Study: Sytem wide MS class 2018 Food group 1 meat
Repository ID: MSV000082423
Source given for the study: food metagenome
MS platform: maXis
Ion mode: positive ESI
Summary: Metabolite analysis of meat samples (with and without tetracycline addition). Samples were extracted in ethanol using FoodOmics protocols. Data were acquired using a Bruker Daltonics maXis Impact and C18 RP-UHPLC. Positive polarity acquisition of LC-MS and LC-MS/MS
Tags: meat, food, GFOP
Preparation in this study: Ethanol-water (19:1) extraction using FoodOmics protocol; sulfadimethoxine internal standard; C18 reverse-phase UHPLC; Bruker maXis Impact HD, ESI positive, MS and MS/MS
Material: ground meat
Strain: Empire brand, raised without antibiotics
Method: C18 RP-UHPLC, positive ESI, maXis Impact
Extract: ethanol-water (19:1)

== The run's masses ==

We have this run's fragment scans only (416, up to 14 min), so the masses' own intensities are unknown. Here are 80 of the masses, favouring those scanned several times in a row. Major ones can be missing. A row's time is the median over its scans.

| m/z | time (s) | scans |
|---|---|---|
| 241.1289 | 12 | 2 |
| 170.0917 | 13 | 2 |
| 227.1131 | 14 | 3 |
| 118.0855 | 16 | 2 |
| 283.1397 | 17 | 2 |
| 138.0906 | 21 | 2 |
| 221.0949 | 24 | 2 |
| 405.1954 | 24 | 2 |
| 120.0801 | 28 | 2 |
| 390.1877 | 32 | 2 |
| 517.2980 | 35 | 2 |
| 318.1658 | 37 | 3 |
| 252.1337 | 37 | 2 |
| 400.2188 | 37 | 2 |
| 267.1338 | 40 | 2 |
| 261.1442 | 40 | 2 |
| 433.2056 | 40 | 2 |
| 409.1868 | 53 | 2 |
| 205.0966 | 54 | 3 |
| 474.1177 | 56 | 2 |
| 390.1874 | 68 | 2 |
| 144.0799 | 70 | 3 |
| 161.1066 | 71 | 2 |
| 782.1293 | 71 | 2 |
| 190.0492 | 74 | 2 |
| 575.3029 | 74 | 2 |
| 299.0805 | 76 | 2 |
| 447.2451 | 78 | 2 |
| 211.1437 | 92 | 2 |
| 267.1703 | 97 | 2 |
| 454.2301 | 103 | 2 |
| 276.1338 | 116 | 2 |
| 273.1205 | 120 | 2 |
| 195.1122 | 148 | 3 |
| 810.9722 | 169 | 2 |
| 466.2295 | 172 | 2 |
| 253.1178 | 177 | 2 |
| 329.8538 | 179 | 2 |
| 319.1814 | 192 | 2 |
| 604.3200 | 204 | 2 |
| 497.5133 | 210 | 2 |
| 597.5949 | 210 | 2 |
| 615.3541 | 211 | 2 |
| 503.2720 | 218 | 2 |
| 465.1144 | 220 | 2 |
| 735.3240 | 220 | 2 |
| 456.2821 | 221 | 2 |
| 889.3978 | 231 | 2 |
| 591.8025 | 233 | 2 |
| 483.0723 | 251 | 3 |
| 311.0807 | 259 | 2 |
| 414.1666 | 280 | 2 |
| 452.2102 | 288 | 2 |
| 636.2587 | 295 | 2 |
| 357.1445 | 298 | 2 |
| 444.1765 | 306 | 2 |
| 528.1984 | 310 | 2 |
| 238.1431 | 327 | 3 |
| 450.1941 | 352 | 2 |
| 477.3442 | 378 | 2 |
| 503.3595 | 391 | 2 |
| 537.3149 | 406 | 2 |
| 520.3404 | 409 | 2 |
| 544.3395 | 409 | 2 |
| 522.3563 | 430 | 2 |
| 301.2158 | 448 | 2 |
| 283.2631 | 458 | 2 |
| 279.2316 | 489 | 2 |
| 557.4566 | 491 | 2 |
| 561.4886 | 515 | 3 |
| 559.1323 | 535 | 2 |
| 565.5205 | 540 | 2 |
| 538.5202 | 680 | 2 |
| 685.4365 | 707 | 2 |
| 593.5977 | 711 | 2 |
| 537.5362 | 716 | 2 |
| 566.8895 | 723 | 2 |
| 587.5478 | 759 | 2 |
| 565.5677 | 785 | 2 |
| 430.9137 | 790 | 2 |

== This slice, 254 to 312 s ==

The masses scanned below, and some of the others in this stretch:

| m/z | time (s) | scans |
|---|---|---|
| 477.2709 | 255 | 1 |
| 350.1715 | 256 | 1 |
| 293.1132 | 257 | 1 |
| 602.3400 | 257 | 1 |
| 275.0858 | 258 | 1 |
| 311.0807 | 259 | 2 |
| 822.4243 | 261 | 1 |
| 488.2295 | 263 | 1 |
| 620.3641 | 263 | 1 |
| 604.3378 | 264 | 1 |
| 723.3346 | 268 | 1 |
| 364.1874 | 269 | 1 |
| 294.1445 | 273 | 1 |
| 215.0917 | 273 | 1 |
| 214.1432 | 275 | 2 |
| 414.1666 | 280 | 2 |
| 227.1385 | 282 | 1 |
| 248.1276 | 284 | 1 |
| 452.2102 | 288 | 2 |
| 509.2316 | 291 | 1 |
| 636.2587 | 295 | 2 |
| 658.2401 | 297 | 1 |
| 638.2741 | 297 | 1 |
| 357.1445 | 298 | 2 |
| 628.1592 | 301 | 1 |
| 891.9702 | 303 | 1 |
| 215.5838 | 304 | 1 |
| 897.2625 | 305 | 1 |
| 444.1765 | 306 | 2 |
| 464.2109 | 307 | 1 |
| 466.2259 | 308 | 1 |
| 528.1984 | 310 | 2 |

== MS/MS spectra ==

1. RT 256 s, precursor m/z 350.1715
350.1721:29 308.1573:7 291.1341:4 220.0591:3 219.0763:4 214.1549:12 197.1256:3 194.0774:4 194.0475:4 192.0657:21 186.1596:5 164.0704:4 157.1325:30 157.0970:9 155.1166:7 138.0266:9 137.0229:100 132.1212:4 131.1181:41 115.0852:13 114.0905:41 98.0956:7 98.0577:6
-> C17H24N3O5+; most likely C17H23N3O5 as [M+H]+. No structure assigned. Class: Carboxylic acids and derivatives.
Possible structures for C17H23N3O5 [M+H]+ (probability):
CC(=O)NCCCCNC(=O)C1N=C(c2cccc(O)c2O)OC1C (in silico) 18%
other 82%
Peaks:
m/z 350.1721 C17H24N3O5+ (precursor)
m/z 308.1573 C15H22N3O4+ loss of C2H2O
m/z 291.1341 C15H19N2O4+ loss of C2H5NO
m/z 219.0763 C11H11N2O3+
m/z 214.1549 C10H20N3O2+
m/z 194.0774 C5H12N3O5+
m/z 192.0657 C10H10NO3+
m/z 186.1596 C9H20N3O+
m/z 164.0704 C9H10NO2+
m/z 157.1325 C8H17N2O+
m/z 157.0970 C7H13N2O2+
m/z 155.1166 C8H15N2O+
m/z 137.0229 C7H5O3+
m/z 131.1181 C6H15N2O+
m/z 115.0852 C5H11N2O+
m/z 114.0905 C6H12NO+
m/z 98.0956 C6H12N+

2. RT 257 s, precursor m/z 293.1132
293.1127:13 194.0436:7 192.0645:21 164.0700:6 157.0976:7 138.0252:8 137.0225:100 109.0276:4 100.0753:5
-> Formula candidates: C14H17N2O5+ 0.70. The first would be C14H16N2O5 as [M+H]+. If C14H17N2O5+: peaks explained: 194.0436 C9H8NO4+, 192.0645 C10H10NO3+, 164.0700 C9H10NO2+, 157.0976 C7H13N2O2+, 137.0225 C7H5O3+, 109.0276 C6H5O2+, 100.0753 C5H10NO+.

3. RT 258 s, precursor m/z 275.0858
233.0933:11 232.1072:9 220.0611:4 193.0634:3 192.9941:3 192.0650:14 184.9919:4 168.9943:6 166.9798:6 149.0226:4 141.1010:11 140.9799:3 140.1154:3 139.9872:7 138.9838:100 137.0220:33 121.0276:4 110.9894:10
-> Probably not a sample metabolite as such: calcium adduct ion, CaC10H21NO3S+.

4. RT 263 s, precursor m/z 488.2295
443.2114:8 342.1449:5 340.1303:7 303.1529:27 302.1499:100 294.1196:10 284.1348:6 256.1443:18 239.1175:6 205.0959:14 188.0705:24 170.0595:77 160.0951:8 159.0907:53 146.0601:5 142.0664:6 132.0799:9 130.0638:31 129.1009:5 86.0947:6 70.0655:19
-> Likely NC(Cc1c[nH]c2ccccc12)C(=O)N1CCCC1C(=O)NC(Cc1c[nH]c2ccccc12)C(=O)O or a close isomer (C27H29N5O4, [M+H]+).
Peaks:
m/z 284.1348 C11H18N5O4+
m/z 256.1443 C15H18N3O+
m/z 239.1175 C15H15N2O+
m/z 205.0959 C11H13N2O2+
m/z 188.0705 C11H10NO2+
m/z 170.0595 C11H8NO+
m/z 159.0907 C10H11N2+
m/z 146.0601 C9H8NO+
m/z 132.0799 C9H10N+
m/z 130.0638 C9H8N+
m/z 129.1009 C6H13N2O+
m/z 86.0947 C5H12N+
m/z 70.0655 C4H8N+

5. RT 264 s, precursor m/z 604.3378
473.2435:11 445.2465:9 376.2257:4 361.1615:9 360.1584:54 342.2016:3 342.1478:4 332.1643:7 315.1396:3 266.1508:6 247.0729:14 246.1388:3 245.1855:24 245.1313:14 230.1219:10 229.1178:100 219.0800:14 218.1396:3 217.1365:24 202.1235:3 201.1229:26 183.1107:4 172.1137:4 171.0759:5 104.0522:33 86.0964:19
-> C27H50N5O8S+; most likely C27H49N5O8S as [M+H]+. No structure assigned.
Peaks:
m/z 360.1584 C15H26N3O5S+
m/z 245.1855 C12H25N2O3+
m/z 229.1178 C10H17N2O4+
m/z 217.1365 C10H21N2OS+
m/z 201.1229 C9H17N2O3+
m/z 171.0759 C7H11N2O3+
m/z 104.0522 C4H10NS+
m/z 86.0964 C5H12N+

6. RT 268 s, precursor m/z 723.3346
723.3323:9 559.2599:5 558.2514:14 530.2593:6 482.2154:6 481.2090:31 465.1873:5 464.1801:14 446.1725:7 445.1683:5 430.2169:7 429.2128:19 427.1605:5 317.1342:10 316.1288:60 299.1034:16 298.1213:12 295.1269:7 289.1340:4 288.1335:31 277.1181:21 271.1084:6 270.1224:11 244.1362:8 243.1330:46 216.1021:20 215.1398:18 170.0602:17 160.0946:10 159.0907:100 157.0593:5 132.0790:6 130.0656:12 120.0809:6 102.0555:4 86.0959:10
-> C36H47N6O10+; most likely C36H46N6O10 as [M+H]+. No structure assigned.
Possible structures for C36H46N6O10 [M+H]+ (probability):
CCC(C)C(N)C(=O)NC(CCC(=O)O)C(=O)NC(Cc1c[nH]c2ccccc12)C(=O)NC(CCC(=O)O)C(=O)NC(Cc1ccccc1)C(=O)O 45%
CC(C)CC(N)C(=O)NC(CCC(=O)O)C(=O)NC(Cc1c[nH]c2ccccc12)C(=O)NC(CCC(=O)O)C(=O)NC(Cc1ccccc1)C(=O)O (in silico) 3%
other 52%
Peaks:
m/z 723.3323 C36H47N6O10+ (precursor)
m/z 288.1335 C15H18N3O3+
m/z 270.1224 C15H16N3O2+
m/z 216.1021 C13H14NO2+
m/z 170.0602 C11H8NO+
m/z 159.0907 C10H11N2+
m/z 157.0593 C6H9N2O3+
m/z 132.0790 C9H10N+
m/z 130.0656 C9H8N+
m/z 120.0809 C8H10N+
m/z 102.0555 C4H8NO2+
m/z 86.0959 C5H12N+

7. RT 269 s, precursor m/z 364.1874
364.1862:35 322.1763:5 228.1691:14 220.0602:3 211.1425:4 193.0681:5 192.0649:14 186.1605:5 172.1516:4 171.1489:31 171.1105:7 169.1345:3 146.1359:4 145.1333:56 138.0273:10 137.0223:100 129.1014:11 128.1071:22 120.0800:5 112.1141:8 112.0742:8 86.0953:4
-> Formula candidates: C18H26N3O5+ 0.11.

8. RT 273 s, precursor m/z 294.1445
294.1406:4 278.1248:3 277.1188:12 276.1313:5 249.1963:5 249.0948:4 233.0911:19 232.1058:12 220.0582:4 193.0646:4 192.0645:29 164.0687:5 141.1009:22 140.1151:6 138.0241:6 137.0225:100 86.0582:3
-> Ion C14H20N3O4+; neutral C14H19N3O4, RDBE 7; structure open.
Peaks:
m/z 294.1406 C14H20N3O4+ (precursor)
m/z 277.1188 C14H17N2O4+ loss of NH3
m/z 276.1313 C14H18N3O3+ loss of H2O
m/z 233.0911 C12H13N2O3+ loss of C2H7NO
m/z 232.1058 C12H14N3O2+ loss of C2H6O2
m/z 220.0582 C11H10NO4+ loss of C3H10N2
m/z 192.0645 C10H10NO3+
m/z 164.0687 C9H10NO2+
m/z 141.1009 C7H13N2O+
m/z 137.0225 C7H5O3+

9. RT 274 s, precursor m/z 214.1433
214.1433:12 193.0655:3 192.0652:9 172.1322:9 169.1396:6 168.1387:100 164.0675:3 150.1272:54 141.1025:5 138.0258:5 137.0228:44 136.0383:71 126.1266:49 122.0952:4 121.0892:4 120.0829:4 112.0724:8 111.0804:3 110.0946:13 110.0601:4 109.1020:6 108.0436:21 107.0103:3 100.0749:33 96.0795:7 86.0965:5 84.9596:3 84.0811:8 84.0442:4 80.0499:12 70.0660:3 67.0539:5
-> C11H20NO3+; most likely C11H19NO3 as [M+H]+. No structure assigned. Class: Carboxylic acids and derivatives.
Possible structures for C11H19NO3 [M+H]+ (probability):
4-methyl-2-[[(Z)-4-oxopent-2-en-2-yl]amino]pentanoic acid, CC(=O)C=C(C)NC(CC(C)C)C(=O)O 15%
CCC(C)C(NC(C)=CC(C)=O)C(=O)O (in silico) 9%
other 76%
Peaks:
m/z 214.1433 C11H20NO3+ (precursor)
m/z 172.1322 C9H18NO2+ loss of C2H2O
m/z 168.1387 C10H18NO+ loss of CH2O2
m/z 150.1272 C10H16N+ loss of CH2O2 + H2O
m/z 126.1266 C8H16N+ loss of C3H4O3
m/z 110.0946 C7H12N+
m/z 109.1020 C8H13+
m/z 108.0436 C6H6NO+
m/z 100.0749 C5H10NO+
m/z 96.0795 C6H10N+
m/z 86.0965 C5H12N+
m/z 84.0811 C5H10N+
m/z 80.0499 C5H6N+
m/z 67.0539 C5H7+

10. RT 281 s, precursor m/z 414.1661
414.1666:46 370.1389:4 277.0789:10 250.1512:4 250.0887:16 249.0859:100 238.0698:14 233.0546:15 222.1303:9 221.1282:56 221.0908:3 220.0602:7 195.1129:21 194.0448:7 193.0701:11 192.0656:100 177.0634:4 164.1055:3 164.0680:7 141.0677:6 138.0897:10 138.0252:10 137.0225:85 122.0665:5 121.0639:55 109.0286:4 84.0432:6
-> Formula candidates: C21H24N3O6+ 0.37.

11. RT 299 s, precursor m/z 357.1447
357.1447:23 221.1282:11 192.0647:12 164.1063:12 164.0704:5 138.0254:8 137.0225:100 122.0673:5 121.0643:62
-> C19H21N2O5+; most likely C19H20N2O5 as [M+H]+. No structure assigned.
Possible structures for C19H20N2O5 [M+H]+ (probability):
CC1OC(c2cccc(O)c2O)=NC1C(=O)NCCc1ccc(O)cc1 (in silico) 14%
other 86%
Peaks:
m/z 357.1447 C19H21N2O5+ (precursor)
m/z 221.1282 C12H17N2O2+
m/z 192.0647 C10H10NO3+
m/z 164.1063 C10H14NO+
m/z 164.0704 C9H10NO2+
m/z 137.0225 C7H5O3+
m/z 121.0643 C8H9O+

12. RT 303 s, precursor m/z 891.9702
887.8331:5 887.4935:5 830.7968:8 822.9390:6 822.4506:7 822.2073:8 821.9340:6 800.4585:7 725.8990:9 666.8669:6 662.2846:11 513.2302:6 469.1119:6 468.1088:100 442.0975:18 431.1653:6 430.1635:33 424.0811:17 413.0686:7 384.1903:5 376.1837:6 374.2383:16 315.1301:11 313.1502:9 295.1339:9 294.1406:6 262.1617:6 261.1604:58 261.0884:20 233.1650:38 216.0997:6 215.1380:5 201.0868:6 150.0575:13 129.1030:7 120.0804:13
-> By mass alone: 129.1030 C6H13N2O+, 120.0804 C8H10N+.

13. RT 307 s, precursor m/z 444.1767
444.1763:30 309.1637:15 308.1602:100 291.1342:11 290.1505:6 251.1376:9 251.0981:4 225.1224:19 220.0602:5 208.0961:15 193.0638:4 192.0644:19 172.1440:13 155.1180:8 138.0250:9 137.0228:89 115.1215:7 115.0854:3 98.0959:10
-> [M+H]+ of C22H25N3O7, probably Photobactin, CC1OC(c2cccc(O)c2O)=NC1C(=O)NCCCCNC(=O)c1cccc(O)c1O. Class: Benzene and substituted derivatives.
Possible structures for C22H25N3O7 [M+H]+ (probability):
Photobactin, CC1OC(c2cccc(O)c2O)=NC1C(=O)NCCCCNC(=O)c1cccc(O)c1O 76%
other 24%
Peaks:
m/z 444.1763 C22H26N3O7+ (precursor)
m/z 251.1376 C13H19N2O3+
m/z 225.1224 C11H17N2O3+ (piece *NCCCCNC(=O)c1cccc(O)c1O)
m/z 220.0602 C11H10NO4+ (piece *C(=O)C1N=C(c2cccc(O)c2O)OC1C)
m/z 208.0961 C11H14NO3+ (piece *CCCCNC(=O)c1cccc(O)c1O)
m/z 193.0638 C14H9O+
m/z 192.0644 C10H10NO3+
m/z 172.1440 C8H18N3O+
m/z 155.1180 C8H15N2O+
m/z 137.0228 C7H5O3+ (piece *C(=O)c1cccc(O)c1O)
m/z 115.1215 C6H15N2+
m/z 98.0959 C6H12N+

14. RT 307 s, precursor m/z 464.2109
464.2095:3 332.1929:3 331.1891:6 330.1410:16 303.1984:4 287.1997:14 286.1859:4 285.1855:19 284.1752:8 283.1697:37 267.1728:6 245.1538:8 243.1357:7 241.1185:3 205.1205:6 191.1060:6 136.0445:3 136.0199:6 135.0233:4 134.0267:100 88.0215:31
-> Formula candidates: C24H34NO6S+ 0.17.

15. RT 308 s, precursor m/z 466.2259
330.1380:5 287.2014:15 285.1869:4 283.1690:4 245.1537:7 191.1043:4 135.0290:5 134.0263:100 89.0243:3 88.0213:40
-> Formula candidates: C24H36NO6S+ 0.24.

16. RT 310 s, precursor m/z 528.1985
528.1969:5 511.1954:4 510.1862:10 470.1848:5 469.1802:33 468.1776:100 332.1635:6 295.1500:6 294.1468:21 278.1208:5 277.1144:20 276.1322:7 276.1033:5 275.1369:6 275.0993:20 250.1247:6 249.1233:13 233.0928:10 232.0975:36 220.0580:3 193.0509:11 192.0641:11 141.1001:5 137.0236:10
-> Formula candidates: C26H30N3O9+ 0.14. Precursor loses C2H4O2 to 468.1776.

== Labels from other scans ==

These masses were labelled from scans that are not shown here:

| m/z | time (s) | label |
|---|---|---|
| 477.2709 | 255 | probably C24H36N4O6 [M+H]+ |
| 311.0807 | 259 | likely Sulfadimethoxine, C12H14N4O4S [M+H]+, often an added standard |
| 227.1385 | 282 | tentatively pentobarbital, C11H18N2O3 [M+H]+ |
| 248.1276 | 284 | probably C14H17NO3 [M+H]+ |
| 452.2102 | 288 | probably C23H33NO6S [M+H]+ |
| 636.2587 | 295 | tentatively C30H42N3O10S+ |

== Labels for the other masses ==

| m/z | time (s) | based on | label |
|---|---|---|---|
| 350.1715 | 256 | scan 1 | probably C17H23N3O5 [M+H]+ |
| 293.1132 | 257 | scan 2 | no label |
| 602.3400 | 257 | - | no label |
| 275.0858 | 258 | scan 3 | probably a calcium adduct ion |
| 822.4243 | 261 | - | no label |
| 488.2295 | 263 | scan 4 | likely NC(Cc1c[nH]c2ccccc12)C(=O)N1CCCC1C(=O)NC(Cc1c[nH]c2ccccc12)C(=O)O or an isomer, C27H29N5O4 [M+H]+ |
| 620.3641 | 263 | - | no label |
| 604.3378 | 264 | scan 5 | probably C27H49N5O8S [M+H]+ |
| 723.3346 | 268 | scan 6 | probably C36H46N6O10 [M+H]+ |
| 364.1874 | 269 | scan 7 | no label |
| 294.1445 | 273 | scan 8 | C14H20N3O4+ |
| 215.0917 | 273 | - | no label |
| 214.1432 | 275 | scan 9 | probably C11H19NO3 [M+H]+ |
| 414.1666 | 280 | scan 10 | no label |
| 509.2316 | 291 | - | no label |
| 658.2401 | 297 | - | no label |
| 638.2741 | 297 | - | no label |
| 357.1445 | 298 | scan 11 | probably C19H20N2O5 [M+H]+ |
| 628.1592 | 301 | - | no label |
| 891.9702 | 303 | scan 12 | no label |
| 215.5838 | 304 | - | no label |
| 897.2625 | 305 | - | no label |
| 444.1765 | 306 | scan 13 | likely Photobactin, C22H25N3O7 [M+H]+ |
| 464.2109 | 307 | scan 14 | no label |
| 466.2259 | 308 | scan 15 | no label |
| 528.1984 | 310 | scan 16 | no label |